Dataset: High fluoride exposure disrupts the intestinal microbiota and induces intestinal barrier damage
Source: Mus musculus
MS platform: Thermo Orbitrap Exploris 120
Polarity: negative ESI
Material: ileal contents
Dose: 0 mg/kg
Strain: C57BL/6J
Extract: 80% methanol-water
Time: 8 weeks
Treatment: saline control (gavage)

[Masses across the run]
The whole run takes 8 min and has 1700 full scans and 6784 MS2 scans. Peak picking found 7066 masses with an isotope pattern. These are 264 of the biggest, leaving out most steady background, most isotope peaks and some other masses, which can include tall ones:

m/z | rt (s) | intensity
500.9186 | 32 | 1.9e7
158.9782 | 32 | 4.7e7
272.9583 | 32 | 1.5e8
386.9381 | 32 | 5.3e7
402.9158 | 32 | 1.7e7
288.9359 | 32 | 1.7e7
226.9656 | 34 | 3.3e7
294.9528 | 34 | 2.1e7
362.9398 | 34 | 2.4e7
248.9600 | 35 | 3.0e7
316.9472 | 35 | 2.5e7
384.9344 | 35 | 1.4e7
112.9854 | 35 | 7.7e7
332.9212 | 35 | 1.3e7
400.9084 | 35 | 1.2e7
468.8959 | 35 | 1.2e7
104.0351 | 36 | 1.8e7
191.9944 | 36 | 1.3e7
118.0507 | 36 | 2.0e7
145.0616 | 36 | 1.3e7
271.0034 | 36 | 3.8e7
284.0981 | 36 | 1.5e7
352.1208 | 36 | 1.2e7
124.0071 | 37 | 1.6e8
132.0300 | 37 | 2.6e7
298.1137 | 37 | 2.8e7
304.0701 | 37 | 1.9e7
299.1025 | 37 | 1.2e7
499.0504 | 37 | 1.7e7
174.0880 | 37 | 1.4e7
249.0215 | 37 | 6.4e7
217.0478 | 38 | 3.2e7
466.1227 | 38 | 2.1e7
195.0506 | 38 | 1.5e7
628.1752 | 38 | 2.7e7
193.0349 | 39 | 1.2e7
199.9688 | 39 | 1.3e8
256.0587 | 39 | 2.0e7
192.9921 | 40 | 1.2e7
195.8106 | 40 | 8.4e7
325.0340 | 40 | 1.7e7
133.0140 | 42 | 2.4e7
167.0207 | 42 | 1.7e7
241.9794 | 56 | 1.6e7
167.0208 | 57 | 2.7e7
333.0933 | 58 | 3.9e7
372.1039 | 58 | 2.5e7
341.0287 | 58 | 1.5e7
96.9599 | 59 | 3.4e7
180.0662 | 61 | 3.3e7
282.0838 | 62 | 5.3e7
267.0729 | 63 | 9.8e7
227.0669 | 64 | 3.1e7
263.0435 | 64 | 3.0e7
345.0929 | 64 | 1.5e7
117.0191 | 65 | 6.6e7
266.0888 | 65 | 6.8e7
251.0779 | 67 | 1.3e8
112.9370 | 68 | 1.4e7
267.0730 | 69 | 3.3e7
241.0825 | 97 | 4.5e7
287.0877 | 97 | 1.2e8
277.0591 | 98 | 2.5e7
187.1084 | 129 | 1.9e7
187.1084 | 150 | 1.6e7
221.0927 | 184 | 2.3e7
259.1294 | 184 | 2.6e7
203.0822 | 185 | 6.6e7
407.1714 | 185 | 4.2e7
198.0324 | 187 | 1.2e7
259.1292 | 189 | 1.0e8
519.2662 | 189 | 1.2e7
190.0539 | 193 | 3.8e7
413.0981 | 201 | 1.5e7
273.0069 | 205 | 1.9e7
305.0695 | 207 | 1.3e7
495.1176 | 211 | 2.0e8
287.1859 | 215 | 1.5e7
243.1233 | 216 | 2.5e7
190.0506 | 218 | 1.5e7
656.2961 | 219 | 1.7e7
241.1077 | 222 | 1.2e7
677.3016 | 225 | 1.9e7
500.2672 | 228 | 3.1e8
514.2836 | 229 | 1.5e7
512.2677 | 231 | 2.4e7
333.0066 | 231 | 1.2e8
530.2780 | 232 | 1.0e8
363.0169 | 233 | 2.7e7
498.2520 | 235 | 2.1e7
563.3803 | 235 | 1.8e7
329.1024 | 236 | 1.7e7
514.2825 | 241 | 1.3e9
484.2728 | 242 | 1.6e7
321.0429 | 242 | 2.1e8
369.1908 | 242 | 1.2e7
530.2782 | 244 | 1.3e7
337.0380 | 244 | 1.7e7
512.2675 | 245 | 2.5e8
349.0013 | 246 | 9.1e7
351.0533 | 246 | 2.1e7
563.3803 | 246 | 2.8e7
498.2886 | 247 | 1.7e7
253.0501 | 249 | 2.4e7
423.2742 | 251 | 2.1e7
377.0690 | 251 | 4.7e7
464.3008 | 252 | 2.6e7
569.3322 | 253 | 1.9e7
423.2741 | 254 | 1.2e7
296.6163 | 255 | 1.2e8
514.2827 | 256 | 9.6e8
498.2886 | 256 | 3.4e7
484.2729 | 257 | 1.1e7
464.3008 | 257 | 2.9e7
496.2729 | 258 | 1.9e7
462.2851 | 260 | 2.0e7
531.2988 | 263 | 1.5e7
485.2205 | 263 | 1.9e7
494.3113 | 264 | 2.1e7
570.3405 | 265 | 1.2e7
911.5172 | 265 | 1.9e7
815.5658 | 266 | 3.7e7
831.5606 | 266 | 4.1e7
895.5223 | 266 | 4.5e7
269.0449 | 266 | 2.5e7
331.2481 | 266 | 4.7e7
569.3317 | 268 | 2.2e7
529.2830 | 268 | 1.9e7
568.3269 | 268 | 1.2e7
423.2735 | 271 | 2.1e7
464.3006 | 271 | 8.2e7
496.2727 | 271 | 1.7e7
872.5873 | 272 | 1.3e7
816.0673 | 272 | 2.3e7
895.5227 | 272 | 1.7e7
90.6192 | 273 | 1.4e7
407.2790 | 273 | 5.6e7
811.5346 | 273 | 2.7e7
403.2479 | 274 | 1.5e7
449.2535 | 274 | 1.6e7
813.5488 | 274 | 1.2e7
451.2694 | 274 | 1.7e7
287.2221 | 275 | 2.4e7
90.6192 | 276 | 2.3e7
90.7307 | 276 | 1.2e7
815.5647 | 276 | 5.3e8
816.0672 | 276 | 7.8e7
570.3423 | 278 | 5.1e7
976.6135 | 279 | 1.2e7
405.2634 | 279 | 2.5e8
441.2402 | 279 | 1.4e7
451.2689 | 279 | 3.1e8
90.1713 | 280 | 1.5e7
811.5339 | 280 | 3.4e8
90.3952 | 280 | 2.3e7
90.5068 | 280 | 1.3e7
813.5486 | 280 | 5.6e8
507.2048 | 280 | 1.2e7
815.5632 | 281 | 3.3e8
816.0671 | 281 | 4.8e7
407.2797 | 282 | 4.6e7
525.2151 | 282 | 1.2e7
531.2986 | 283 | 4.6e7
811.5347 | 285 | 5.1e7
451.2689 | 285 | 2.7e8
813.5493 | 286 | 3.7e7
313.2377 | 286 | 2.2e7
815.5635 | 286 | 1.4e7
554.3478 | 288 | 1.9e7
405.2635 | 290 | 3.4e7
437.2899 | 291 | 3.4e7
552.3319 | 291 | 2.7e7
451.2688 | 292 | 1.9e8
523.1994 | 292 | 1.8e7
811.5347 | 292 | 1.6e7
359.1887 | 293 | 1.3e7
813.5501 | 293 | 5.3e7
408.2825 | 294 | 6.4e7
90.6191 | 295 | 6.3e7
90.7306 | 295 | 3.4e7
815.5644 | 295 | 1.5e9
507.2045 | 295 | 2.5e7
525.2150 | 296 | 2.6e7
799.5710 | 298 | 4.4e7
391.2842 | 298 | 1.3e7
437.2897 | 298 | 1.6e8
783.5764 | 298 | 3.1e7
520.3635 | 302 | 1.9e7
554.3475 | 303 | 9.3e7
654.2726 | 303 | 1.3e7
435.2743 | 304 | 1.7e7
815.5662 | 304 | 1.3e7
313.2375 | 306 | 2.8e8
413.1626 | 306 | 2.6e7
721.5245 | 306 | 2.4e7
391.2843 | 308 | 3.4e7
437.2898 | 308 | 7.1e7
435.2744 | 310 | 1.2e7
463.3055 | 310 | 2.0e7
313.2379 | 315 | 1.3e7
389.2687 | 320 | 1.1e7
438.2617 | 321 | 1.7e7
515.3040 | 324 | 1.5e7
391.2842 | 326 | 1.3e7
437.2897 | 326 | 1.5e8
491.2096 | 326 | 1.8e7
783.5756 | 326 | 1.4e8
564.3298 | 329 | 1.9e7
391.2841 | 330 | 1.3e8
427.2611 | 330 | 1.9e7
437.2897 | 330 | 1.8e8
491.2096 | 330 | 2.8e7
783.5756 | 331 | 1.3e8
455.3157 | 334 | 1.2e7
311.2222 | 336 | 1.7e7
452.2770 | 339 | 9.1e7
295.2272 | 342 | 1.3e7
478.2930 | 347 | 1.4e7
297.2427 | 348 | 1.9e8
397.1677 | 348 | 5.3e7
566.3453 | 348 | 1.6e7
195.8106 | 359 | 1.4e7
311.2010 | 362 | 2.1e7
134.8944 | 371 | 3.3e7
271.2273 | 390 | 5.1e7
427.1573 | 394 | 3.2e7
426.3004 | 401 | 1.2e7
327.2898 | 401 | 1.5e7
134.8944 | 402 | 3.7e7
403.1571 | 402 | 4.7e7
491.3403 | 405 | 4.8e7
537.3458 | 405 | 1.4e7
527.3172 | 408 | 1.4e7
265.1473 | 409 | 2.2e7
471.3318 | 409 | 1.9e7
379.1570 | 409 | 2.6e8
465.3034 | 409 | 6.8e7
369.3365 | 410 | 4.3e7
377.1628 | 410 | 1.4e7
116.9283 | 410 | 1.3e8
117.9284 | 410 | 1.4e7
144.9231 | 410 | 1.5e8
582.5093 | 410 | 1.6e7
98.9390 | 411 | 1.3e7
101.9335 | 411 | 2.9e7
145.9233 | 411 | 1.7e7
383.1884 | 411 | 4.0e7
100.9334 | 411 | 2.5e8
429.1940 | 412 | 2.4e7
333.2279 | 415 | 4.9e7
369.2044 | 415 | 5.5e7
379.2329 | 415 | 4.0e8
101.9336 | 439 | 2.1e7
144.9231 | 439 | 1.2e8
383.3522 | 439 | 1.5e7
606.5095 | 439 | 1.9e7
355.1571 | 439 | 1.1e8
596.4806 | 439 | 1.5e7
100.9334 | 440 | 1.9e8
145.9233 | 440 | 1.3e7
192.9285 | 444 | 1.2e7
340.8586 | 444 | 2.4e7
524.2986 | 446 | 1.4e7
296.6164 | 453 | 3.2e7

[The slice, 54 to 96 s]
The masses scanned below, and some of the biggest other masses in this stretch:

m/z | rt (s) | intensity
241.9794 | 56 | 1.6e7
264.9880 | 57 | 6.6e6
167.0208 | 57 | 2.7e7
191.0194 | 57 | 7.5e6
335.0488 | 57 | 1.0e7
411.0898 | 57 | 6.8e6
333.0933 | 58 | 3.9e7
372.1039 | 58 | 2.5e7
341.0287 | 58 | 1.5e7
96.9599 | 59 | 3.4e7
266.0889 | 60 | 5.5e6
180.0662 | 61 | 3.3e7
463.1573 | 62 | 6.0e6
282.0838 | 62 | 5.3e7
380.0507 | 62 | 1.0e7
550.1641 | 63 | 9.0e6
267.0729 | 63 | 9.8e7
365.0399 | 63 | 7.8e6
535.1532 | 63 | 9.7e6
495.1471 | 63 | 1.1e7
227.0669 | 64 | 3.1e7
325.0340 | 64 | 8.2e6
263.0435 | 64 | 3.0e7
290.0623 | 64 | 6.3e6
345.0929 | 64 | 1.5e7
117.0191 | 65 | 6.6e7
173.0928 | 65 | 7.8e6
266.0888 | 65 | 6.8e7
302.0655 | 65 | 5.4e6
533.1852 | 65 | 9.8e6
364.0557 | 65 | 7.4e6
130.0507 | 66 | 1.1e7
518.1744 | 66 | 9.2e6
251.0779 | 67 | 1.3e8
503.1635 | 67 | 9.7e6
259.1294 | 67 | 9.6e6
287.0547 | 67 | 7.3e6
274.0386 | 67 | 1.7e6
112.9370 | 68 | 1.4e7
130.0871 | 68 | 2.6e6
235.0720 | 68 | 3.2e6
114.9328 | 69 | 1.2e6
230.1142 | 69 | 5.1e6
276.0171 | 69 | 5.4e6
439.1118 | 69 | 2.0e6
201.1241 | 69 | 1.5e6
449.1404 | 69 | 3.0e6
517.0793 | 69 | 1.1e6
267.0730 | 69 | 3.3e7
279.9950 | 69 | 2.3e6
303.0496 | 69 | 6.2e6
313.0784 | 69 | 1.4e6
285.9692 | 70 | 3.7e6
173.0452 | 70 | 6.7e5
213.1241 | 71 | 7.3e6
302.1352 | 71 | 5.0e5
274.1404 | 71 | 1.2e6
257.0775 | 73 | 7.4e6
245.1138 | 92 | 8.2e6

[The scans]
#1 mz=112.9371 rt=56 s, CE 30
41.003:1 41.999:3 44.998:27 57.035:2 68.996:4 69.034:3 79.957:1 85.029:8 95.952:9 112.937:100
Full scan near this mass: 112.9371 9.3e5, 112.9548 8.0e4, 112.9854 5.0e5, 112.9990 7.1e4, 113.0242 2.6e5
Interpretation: Unassigned.

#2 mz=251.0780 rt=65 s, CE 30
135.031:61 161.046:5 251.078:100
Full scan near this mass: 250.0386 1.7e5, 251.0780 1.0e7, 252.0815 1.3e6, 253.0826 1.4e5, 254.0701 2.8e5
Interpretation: Likely Deoxyinosine, O=c1[nH]cnc2c1ncn2C1CC(O)C(CO)O1 (C10H12N4O4, [M-H]-).
Chance of each structure for C10H12N4O4 [M-H]-:
- Deoxyinosine, O=c1[nH]cnc2c1ncn2C1CC(O)C(CO)O1, p=0.75
- other, p=0.25
Annotated peaks:
- 135.031 = C5H3N4O- from *n1cnc2c(=O)[nH]cnc21
- 161.046 = C7H5N4O- (loss of C3H6O3)
- 251.078 = C10H11N4O4- (precursor)

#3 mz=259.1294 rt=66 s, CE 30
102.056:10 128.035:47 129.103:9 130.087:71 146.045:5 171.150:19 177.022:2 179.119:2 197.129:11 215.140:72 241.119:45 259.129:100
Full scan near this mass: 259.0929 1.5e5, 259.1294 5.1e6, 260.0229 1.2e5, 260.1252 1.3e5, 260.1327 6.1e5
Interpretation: Tentatively Leu-Glu, CC(C)CC(N)C(=O)NC(CCC(=O)O)C(=O)O or a related isomer (C11H20N2O5, [M-H]-). Likely class: Carboxylic acids and derivatives.
Chance of each structure for C11H20N2O5 [M-H]-:
- Leu-Glu, CC(C)CC(N)C(=O)NC(CCC(=O)O)C(=O)O, p=0.10
- Isoleucylglutamate, CCC(C)C(N)C(=O)NC(CCC(=O)O)C(=O)O, p=0.07
- other, p=0.83
Annotated peaks:
- 102.056 = C4H8NO2- (loss of C7H11NO3)
- 128.035 = C5H6NO3- (loss of C6H13NO2)
- 129.103 = C6H13N2O- (loss of C5H6O4)
- 130.087 = C6H12NO2- (loss of C5H7NO3)
- 146.045 = C5H8NO4- (loss of C6H11NO)
- 171.150 = C9H19N2O- (loss of C2O4)
- 197.129 = C10H17N2O2- (loss of CH2O3)
- 215.140 = C10H19N2O3- (loss of CO2)
- 241.119 = C11H17N2O4- (loss of H2O)
- 259.129 = C11H19N2O5- (precursor)

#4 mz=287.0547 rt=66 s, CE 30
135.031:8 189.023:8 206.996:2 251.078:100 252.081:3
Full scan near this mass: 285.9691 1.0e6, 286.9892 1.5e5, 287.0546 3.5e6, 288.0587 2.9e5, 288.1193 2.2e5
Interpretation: Appears at about the same time as scan 2, and together they fit one molecule, C10H12N4O4, as [M-H]- there and [M+Cl]- here. Likely Deoxyinosine, O=c1[nH]cnc2c1ncn2C1CC(O)C(CO)O1 (C10H12N4O4, [M+Cl]-).
Chance of each structure for C10H12N4O4 [M+Cl]-:
- Deoxyinosine, O=c1[nH]cnc2c1ncn2C1CC(O)C(CO)O1, p=0.87
- 1-[4-hydroxy-5-(hydroxymethyl)oxolan-2-yl]-7H-purin-6-one, O=c1c2[nH]cnc2ncn1C1CC(O)C(CO)O1, p=0.04
- other, p=0.09
Annotated peaks:
- 135.031 = C5H3N4O- from *n1cnc2c(=O)[nH]cnc21
- 251.078 = C10H11N4O4- (loss of HCl)

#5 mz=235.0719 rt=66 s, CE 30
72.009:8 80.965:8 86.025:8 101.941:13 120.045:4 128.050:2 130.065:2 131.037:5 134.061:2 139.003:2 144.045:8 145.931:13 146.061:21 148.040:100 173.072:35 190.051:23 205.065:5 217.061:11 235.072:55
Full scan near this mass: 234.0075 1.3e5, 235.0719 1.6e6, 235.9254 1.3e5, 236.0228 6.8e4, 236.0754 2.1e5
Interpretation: Ion C11H11N2O4-, likely [M-H]- of C11H12N2O4; structure open.
Chance of each structure for C11H12N2O4 [M-H]-:
- Formylkynurenine, NC(CC(=O)c1ccccc1NC=O)C(=O)O, p=0.36
- 3-(3-hydroxy-2-oxo-2,3-dihydro-1H-indol-3-yl)-alanine, NC(CC1(O)C(=O)Nc2ccccc21)C(=O)O, p=0.24
- 2-amino-3-(1-hydroxy-2-oxo-3H-indol-3-yl)propanoic acid, NC(CC1C(=O)N(O)c2ccccc21)C(=O)O, p=0.10
- O=C(O)C1CC2(O)c3ccccc3NC2(O)N1, p=0.09
- O=C(O)C1CC2c3ccccc3N(O)C2(O)N1, p=0.08
- other, p=0.13
Annotated peaks:
- 72.009 = C2H2NO2- (loss of C9H9NO2)
- 86.025 = C3H4NO2- (loss of C8H7NO2)
- 144.045 = C9H6NO- (loss of C2H5NO3)
- 146.061 = C9H8NO- (loss of C2H3NO3)
- 148.040 = C8H6NO2- (loss of C3H5NO2)
- 173.072 = C10H9N2O- (loss of CH2O3)
- 190.051 = C10H8NO3- (loss of CH3NO)
- 217.061 = C11H9N2O3- (loss of H2O)
- 235.072 = C11H11N2O4- (precursor)

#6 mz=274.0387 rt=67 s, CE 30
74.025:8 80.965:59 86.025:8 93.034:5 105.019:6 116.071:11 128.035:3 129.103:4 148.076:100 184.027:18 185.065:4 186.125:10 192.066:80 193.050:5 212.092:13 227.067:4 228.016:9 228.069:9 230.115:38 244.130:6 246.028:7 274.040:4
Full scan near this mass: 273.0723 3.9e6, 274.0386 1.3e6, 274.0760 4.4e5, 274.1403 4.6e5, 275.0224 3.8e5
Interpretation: Best ion formula, uncertain: C10H12NO6S-. Another ion of the same compound would help confirm this.
Annotated peaks:
- 74.025 = C2H4NO2-
- 80.965 = HO3S- (loss of C10H11NO3)
- 86.025 = C3H4NO2- (loss of C7H8O4S)
- 93.034 = C6H5O- (loss of C4H7NO5S)
- 105.019 = C3H5O4- (loss of C7H7NO2S)
- 148.076 = C9H10NO- (loss of CH2O5S)
- 192.066 = C10H10NO3- (loss of H2O3S)
- 193.050 = C10H9O4- (loss of H3NO2S)
- 274.040 = C10H12NO6S- (precursor)

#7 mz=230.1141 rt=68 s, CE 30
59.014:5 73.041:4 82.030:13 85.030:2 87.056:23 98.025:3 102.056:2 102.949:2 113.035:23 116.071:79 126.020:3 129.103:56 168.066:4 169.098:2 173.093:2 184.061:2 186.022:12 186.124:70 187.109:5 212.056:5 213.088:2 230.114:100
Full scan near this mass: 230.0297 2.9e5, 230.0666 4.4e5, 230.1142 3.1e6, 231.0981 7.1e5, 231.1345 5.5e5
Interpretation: Composition C9H16N3O4-; not identified further.
Annotated peaks:
- 59.014 = C2H3O2- (loss of C7H13N3O2)
- 73.041 = C2H5N2O- (loss of C7H11NO3)
- 82.030 = C4H4NO- (loss of C5H12N2O3)
- 87.056 = C3H7N2O- (loss of C6H9NO3)
- 113.035 = C4H5N2O2- (loss of C5H11NO2)
- 116.071 = C5H10NO2- (loss of C4H6N2O2)
- 129.103 = C6H13N2O- (loss of C3H3NO3)
- 168.066 = C8H10NO3- (loss of CH6N2O)
- 186.124 = C8H16N3O2- (loss of CO2)
- 187.109 = C8H15N2O3- (loss of HNCO)
- 230.114 = C9H16N3O4- (precursor)

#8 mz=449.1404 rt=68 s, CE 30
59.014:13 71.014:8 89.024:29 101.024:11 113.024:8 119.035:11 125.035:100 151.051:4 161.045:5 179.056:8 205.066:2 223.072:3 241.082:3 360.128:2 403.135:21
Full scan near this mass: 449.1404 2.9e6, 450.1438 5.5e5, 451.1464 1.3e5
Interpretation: Best ion formula, uncertain: C17H25N2O12-.
Annotated peaks:
- 59.014 = C2H3O2-
- 71.014 = C3H3O2-
- 89.024 = C3H5O3-
- 101.024 = C4H5O3-
- 113.024 = C5H5O3-
- 119.035 = C4H7O4-
- 125.035 = C5H5N2O2-
- 151.051 = C7H7N2O2-
- 161.045 = C6H9O5-
- 179.056 = C6H11O6-
- 403.135 = C16H23N2O10- (loss of CH2O2)

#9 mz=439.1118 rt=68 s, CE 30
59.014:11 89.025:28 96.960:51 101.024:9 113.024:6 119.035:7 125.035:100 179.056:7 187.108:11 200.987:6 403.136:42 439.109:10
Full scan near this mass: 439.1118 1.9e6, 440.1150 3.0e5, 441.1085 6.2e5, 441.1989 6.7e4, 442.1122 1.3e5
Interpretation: Best ion formula, uncertain: C16H24ClN2O10-.
Annotated peaks:
- 59.014 = C2H3O2-
- 89.025 = C3H5O3-
- 101.024 = C4H5O3-
- 113.024 = C5H5O3-
- 119.035 = C4H7O4-
- 125.035 = C5H5N2O2-
- 179.056 = C6H11O6-
- 187.108 = C8H15N2O3-
- 403.136 = C16H23N2O10- (loss of HCl)
- 439.109 = C16H24ClN2O10- (precursor)

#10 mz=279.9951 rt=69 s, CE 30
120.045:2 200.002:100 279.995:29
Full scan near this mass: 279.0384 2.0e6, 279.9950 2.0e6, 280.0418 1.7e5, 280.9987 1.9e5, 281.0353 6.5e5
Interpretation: Ion C8H10NO6S2-, likely [M-H]- of C8H11NO6S2; structure open.
Annotated peaks:
- 200.002 = C7H6NO4S- (loss of CH4O2S)
- 279.995 = C8H10NO6S2- (precursor)

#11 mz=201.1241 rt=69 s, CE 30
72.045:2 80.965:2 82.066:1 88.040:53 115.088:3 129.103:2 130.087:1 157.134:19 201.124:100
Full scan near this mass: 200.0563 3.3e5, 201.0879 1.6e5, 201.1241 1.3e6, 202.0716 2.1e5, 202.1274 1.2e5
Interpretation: Composition C9H17N2O3-; not identified further.
Annotated peaks:
- 88.040 = C3H6NO2- (loss of C6H11NO)
- 115.088 = C5H11N2O- (loss of C4H6O2)
- 129.103 = C6H13N2O- (loss of C3H4O2)
- 157.134 = C8H17N2O- (loss of CO2)
- 201.124 = C9H17N2O3- (precursor)

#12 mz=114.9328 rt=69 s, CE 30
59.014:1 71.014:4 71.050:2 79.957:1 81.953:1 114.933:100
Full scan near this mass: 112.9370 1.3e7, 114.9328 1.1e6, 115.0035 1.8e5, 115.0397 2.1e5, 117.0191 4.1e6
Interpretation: Not annotated.

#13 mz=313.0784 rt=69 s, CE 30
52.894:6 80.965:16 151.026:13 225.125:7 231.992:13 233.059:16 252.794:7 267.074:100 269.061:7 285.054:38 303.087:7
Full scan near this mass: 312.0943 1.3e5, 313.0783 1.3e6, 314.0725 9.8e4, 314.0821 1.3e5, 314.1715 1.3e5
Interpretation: Composition C11H13N4O7-; not identified further. Another ion of the same compound would help confirm this.
Annotated peaks:
- 151.026 = C5H3N4O2- (loss of C6H10O5)
- 267.074 = C10H11N4O5- (loss of CH2O2)

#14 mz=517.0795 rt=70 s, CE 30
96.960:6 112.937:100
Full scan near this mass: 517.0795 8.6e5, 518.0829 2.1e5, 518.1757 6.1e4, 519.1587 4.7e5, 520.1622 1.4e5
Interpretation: Reads as inorganic or metal-containing ion.

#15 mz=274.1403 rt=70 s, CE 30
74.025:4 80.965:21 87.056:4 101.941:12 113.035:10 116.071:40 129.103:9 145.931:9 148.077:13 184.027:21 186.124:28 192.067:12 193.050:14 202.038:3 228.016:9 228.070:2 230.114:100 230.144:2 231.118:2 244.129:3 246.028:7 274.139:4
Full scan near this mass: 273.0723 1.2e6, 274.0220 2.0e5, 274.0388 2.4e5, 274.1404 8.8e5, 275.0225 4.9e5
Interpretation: Ion C11H20N3O5-, likely [M-H]- of C11H21N3O5; structure open.
Annotated peaks:
- 87.056 = C3H7N2O- (loss of C8H13NO4)
- 113.035 = C4H5N2O2- (loss of C7H15NO3)
- 116.071 = C5H10NO2- (loss of C6H10N2O3)
- 129.103 = C6H13N2O- (loss of C5H7NO4)
- 148.077 = C9H10NO-
- 186.124 = C8H16N3O2- (loss of C3H4O3)
- 192.067 = C10H10NO3-
- 230.114 = C9H16N3O4- (loss of C2H4O)
- 274.139 = C11H20N3O5- (precursor)

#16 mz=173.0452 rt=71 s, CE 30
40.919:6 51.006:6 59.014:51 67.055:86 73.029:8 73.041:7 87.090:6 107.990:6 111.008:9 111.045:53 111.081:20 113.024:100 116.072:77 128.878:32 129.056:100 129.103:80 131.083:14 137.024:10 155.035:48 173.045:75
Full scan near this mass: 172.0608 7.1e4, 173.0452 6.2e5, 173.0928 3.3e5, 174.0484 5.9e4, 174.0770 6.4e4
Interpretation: Composition C7H9O5-; not identified further.
Annotated peaks:
- 59.014 = C2H3O2- (loss of C5H6O3)
- 67.055 = C5H7- (loss of C2H2O5)
- 73.029 = C3H5O2- (loss of C4H4O3)
- 111.008 = C5H3O3- (loss of C2H6O2)
- 111.045 = C6H7O2- (loss of CH2O3)
- 113.024 = C5H5O3- (loss of C2H4O2)
- 129.056 = C6H9O3- (loss of CO2)
- 137.024 = C7H5O3- (loss of 2 H2O)
- 155.035 = C7H7O4- (loss of H2O)
- 173.045 = C7H9O5- (precursor)

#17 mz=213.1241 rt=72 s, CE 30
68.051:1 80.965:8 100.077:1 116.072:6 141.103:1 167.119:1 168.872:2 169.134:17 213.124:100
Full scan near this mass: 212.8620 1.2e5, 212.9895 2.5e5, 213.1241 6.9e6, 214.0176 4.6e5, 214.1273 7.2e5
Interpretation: Composition C10H17N2O3-; not identified further.
Annotated peaks:
- 68.051 = C4H6N- (loss of C6H11NO3)
- 100.077 = C5H10NO- (loss of C5H7NO2)
- 116.072 = C5H10NO2- (loss of C5H7NO)
- 141.103 = C7H13N2O- (loss of C3H4O2)
- 167.119 = C9H15N2O- (loss of CH2O2)
- 169.134 = C9H17N2O- (loss of CO2)
- 213.124 = C10H17N2O3- (precursor)

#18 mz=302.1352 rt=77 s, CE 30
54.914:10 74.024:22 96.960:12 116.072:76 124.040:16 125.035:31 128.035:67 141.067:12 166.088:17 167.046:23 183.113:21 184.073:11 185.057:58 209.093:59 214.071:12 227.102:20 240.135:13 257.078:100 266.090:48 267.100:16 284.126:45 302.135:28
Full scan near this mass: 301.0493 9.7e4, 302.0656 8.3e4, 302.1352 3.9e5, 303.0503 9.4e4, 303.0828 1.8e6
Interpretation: Composition C12H20N3O6-; not identified further.
Annotated peaks:
- 74.024 = C2H4NO2-
- 116.072 = C5H10NO2- (loss of C7H10N2O4)
- 124.040 = C6H6NO2- (loss of C6H14N2O4)
- 125.035 = C5H5N2O2- (loss of C7H15NO4)
- 128.035 = C5H6NO3- (loss of C7H14N2O3)
- 141.067 = C6H9N2O2- (loss of C6H11NO4)
- 166.088 = C9H12NO2- (loss of C3H8N2O4)
- 167.046 = C7H7N2O3- (loss of C5H13NO3)
- 183.113 = C9H15N2O2- (loss of C3H5NO4)
- 184.073 = C9H12O4-•
- 185.057 = C7H9N2O4- (loss of C5H11NO2)
- 209.093 = C10H13N2O3- (loss of C2H7NO3)
- 214.071 = C9H12NO5- (loss of C3H8N2O)
- 240.135 = C11H18N3O3- (loss of CH2O3)
- 257.078 = C10H13N2O6- (loss of C2H7N)
- 266.090 = C12H14N2O5-•
- 302.135 = C12H20N3O6- (precursor)

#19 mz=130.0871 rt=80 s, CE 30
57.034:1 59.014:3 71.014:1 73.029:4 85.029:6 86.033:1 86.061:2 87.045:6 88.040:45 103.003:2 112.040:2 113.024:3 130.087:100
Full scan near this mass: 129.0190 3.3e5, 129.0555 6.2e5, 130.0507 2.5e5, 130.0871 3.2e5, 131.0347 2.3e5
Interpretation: This mass peaks at the same time as that of scan 3, whose fragments include this mass, so it may be a piece formed before the scan. Going by this scan only: Composition C6H12NO2-; not identified further. May be an in-source fragment.
Annotated peaks:
- 59.014 = C2H3O2- (loss of C4H9N)
- 73.029 = C3H5O2- (loss of C3H7N)
- 85.029 = C4H5O2- (loss of C2H7N)
- 86.061 = C4H8NO- (loss of C2H4O)
- 87.045 = C4H7O2- (loss of C2H5N)
- 88.040 = C3H6NO2- (loss of C3H6)
- 130.087 = C6H12NO2- (precursor)

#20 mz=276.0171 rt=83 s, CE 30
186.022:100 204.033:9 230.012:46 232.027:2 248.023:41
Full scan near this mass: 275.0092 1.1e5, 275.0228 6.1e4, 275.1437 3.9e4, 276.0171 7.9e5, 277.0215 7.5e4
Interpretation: Best ion formula, uncertain: C9H10NO7S-.
Annotated peaks:
- 186.022 = C7H8NO3S- (loss of C2H2O4)
- 204.033 = C7H10NO4S- (loss of C2O3)
- 230.012 = C8H8NO5S- (loss of CH2O2)
- 248.023 = C8H10NO6S- (loss of CO)

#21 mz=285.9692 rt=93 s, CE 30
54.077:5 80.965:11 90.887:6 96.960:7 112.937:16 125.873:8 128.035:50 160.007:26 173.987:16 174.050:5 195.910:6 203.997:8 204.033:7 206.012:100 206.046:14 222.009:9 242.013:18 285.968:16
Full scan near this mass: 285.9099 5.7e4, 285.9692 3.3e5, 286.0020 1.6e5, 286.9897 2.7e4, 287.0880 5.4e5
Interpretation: Ranked ion formulas (unconfirmed): C6H8NO8S2-, score 0.58. If right, neutral C6H9NO8S2, [M-H]-. Assuming C6H8NO8S2-: peaks explained: 206.012 C6H8NO5S-, 203.997 C6H6NO5S-, 173.987 C5H4NO4S-, 160.007 C5H6NO3S-, 128.035 C5H6NO3-, 112.937 HO3S2-, 96.960 HO4S-, 80.965 HO3S-. Precursor loses SO3 to 206.012.

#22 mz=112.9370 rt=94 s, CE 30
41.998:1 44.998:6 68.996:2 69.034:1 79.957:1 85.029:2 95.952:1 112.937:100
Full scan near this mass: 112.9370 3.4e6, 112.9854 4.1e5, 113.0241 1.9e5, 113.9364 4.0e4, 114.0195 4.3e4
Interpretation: Not annotated.

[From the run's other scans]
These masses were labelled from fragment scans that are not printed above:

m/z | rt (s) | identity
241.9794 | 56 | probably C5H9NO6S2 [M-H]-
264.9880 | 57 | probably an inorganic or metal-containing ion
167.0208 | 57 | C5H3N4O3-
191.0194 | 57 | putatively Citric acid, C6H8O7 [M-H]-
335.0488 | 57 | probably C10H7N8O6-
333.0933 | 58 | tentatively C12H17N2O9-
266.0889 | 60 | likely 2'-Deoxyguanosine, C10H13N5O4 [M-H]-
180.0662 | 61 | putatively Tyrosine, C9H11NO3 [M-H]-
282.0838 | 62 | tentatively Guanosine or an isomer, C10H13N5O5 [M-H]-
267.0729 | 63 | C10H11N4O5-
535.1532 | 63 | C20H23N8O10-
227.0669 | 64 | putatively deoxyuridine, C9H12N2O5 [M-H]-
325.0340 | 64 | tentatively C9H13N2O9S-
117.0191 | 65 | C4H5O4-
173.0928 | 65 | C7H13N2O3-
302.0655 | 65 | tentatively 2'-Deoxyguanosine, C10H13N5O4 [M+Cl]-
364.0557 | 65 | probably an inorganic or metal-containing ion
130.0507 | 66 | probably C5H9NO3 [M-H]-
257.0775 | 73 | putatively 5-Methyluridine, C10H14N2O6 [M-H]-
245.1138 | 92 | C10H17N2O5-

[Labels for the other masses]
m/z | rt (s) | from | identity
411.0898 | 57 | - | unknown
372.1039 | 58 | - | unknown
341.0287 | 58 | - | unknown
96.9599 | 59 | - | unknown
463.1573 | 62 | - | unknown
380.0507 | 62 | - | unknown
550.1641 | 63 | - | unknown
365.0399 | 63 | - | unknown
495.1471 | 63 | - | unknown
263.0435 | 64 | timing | probably [M+Cl]- of the molecule that gives 227.0669 (putatively deoxyuridine)
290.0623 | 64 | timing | probably [M+NO3]- of the molecule that gives 227.0669 (putatively deoxyuridine)
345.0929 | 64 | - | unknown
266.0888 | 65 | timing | probably [M-H]- of the molecule that gives 302.0655 (tentatively 2'-Deoxyguanosine)
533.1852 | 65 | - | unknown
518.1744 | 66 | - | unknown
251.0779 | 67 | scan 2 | likely Deoxyinosine, C10H12N4O4 [M-H]-
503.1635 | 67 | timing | probably [2M-H]- of the molecule that gives 251.0779 (likely Deoxyinosine)
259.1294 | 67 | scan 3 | tentatively Leu-Glu or an isomer, C11H20N2O5 [M-H]-
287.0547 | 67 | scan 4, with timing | probably [M+Cl]- of the molecule that gives 251.0779 (likely Deoxyinosine)
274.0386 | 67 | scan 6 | tentatively C10H12NO6S-
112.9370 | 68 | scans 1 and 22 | unknown
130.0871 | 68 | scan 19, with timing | C6H12NO2-, probably an in-source fragment of the molecule that gives 259.1294 (tentatively Leu-Glu or an isomer)
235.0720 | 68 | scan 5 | probably C11H12N2O4 [M-H]-
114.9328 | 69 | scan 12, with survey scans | probably an isotope peak of 112.9370
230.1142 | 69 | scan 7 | C9H16N3O4-
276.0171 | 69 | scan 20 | tentatively C9H10NO7S-
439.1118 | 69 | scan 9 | tentatively C16H24ClN2O10-
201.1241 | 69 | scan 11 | C9H17N2O3-
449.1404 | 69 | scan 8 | tentatively C17H25N2O12-
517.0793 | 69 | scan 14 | probably an inorganic or metal-containing ion
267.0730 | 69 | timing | probably [M-H]- of the molecule that gives 313.0784 (C10H12N4O5)
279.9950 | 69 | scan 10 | probably C8H11NO6S2 [M-H]-
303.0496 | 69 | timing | probably [M+Cl]- of the molecule that gives 313.0784 (C10H12N4O5)
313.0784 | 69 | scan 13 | probably C11H13N4O7-, which with 267.0730 and 303.0496 fits [M+HCOO]- of C10H12N4O5
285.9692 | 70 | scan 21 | unknown
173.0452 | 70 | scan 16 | C7H9O5-
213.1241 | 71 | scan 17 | C10H17N2O3-
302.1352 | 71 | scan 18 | C12H20N3O6-
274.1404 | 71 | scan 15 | probably C11H21N3O5 [M-H]-

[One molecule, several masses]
- At 64 s, 3 masses probably come from one molecule, putatively deoxyuridine (C9H12N2O5): 227.0669 [M-H]-, 263.0435 [M+Cl]- and 290.0623 [M+NO3]-.
- At 65 s, 2 masses probably come from one molecule, tentatively 2'-Deoxyguanosine (C10H13N5O4): 302.0655 [M+Cl]- and 266.0888 [M-H]-.
- At 67 s, 3 masses probably come from one molecule, likely Deoxyinosine (C10H12N4O4): 251.0779 [M-H]-, 287.0547 [M+Cl]- and 503.1635 [2M-H]-.
- At 67 s, 2 masses probably come from one molecule, tentatively Leu-Glu or an isomer (C11H20N2O5): 259.1294 [M-H]- and 130.0871 fragment.
- At 69 s, 3 masses probably come from one molecule, C10H12N4O5: 313.0784 [M+HCOO]-, 267.0730 [M-H]- and 303.0496 [M+Cl]-.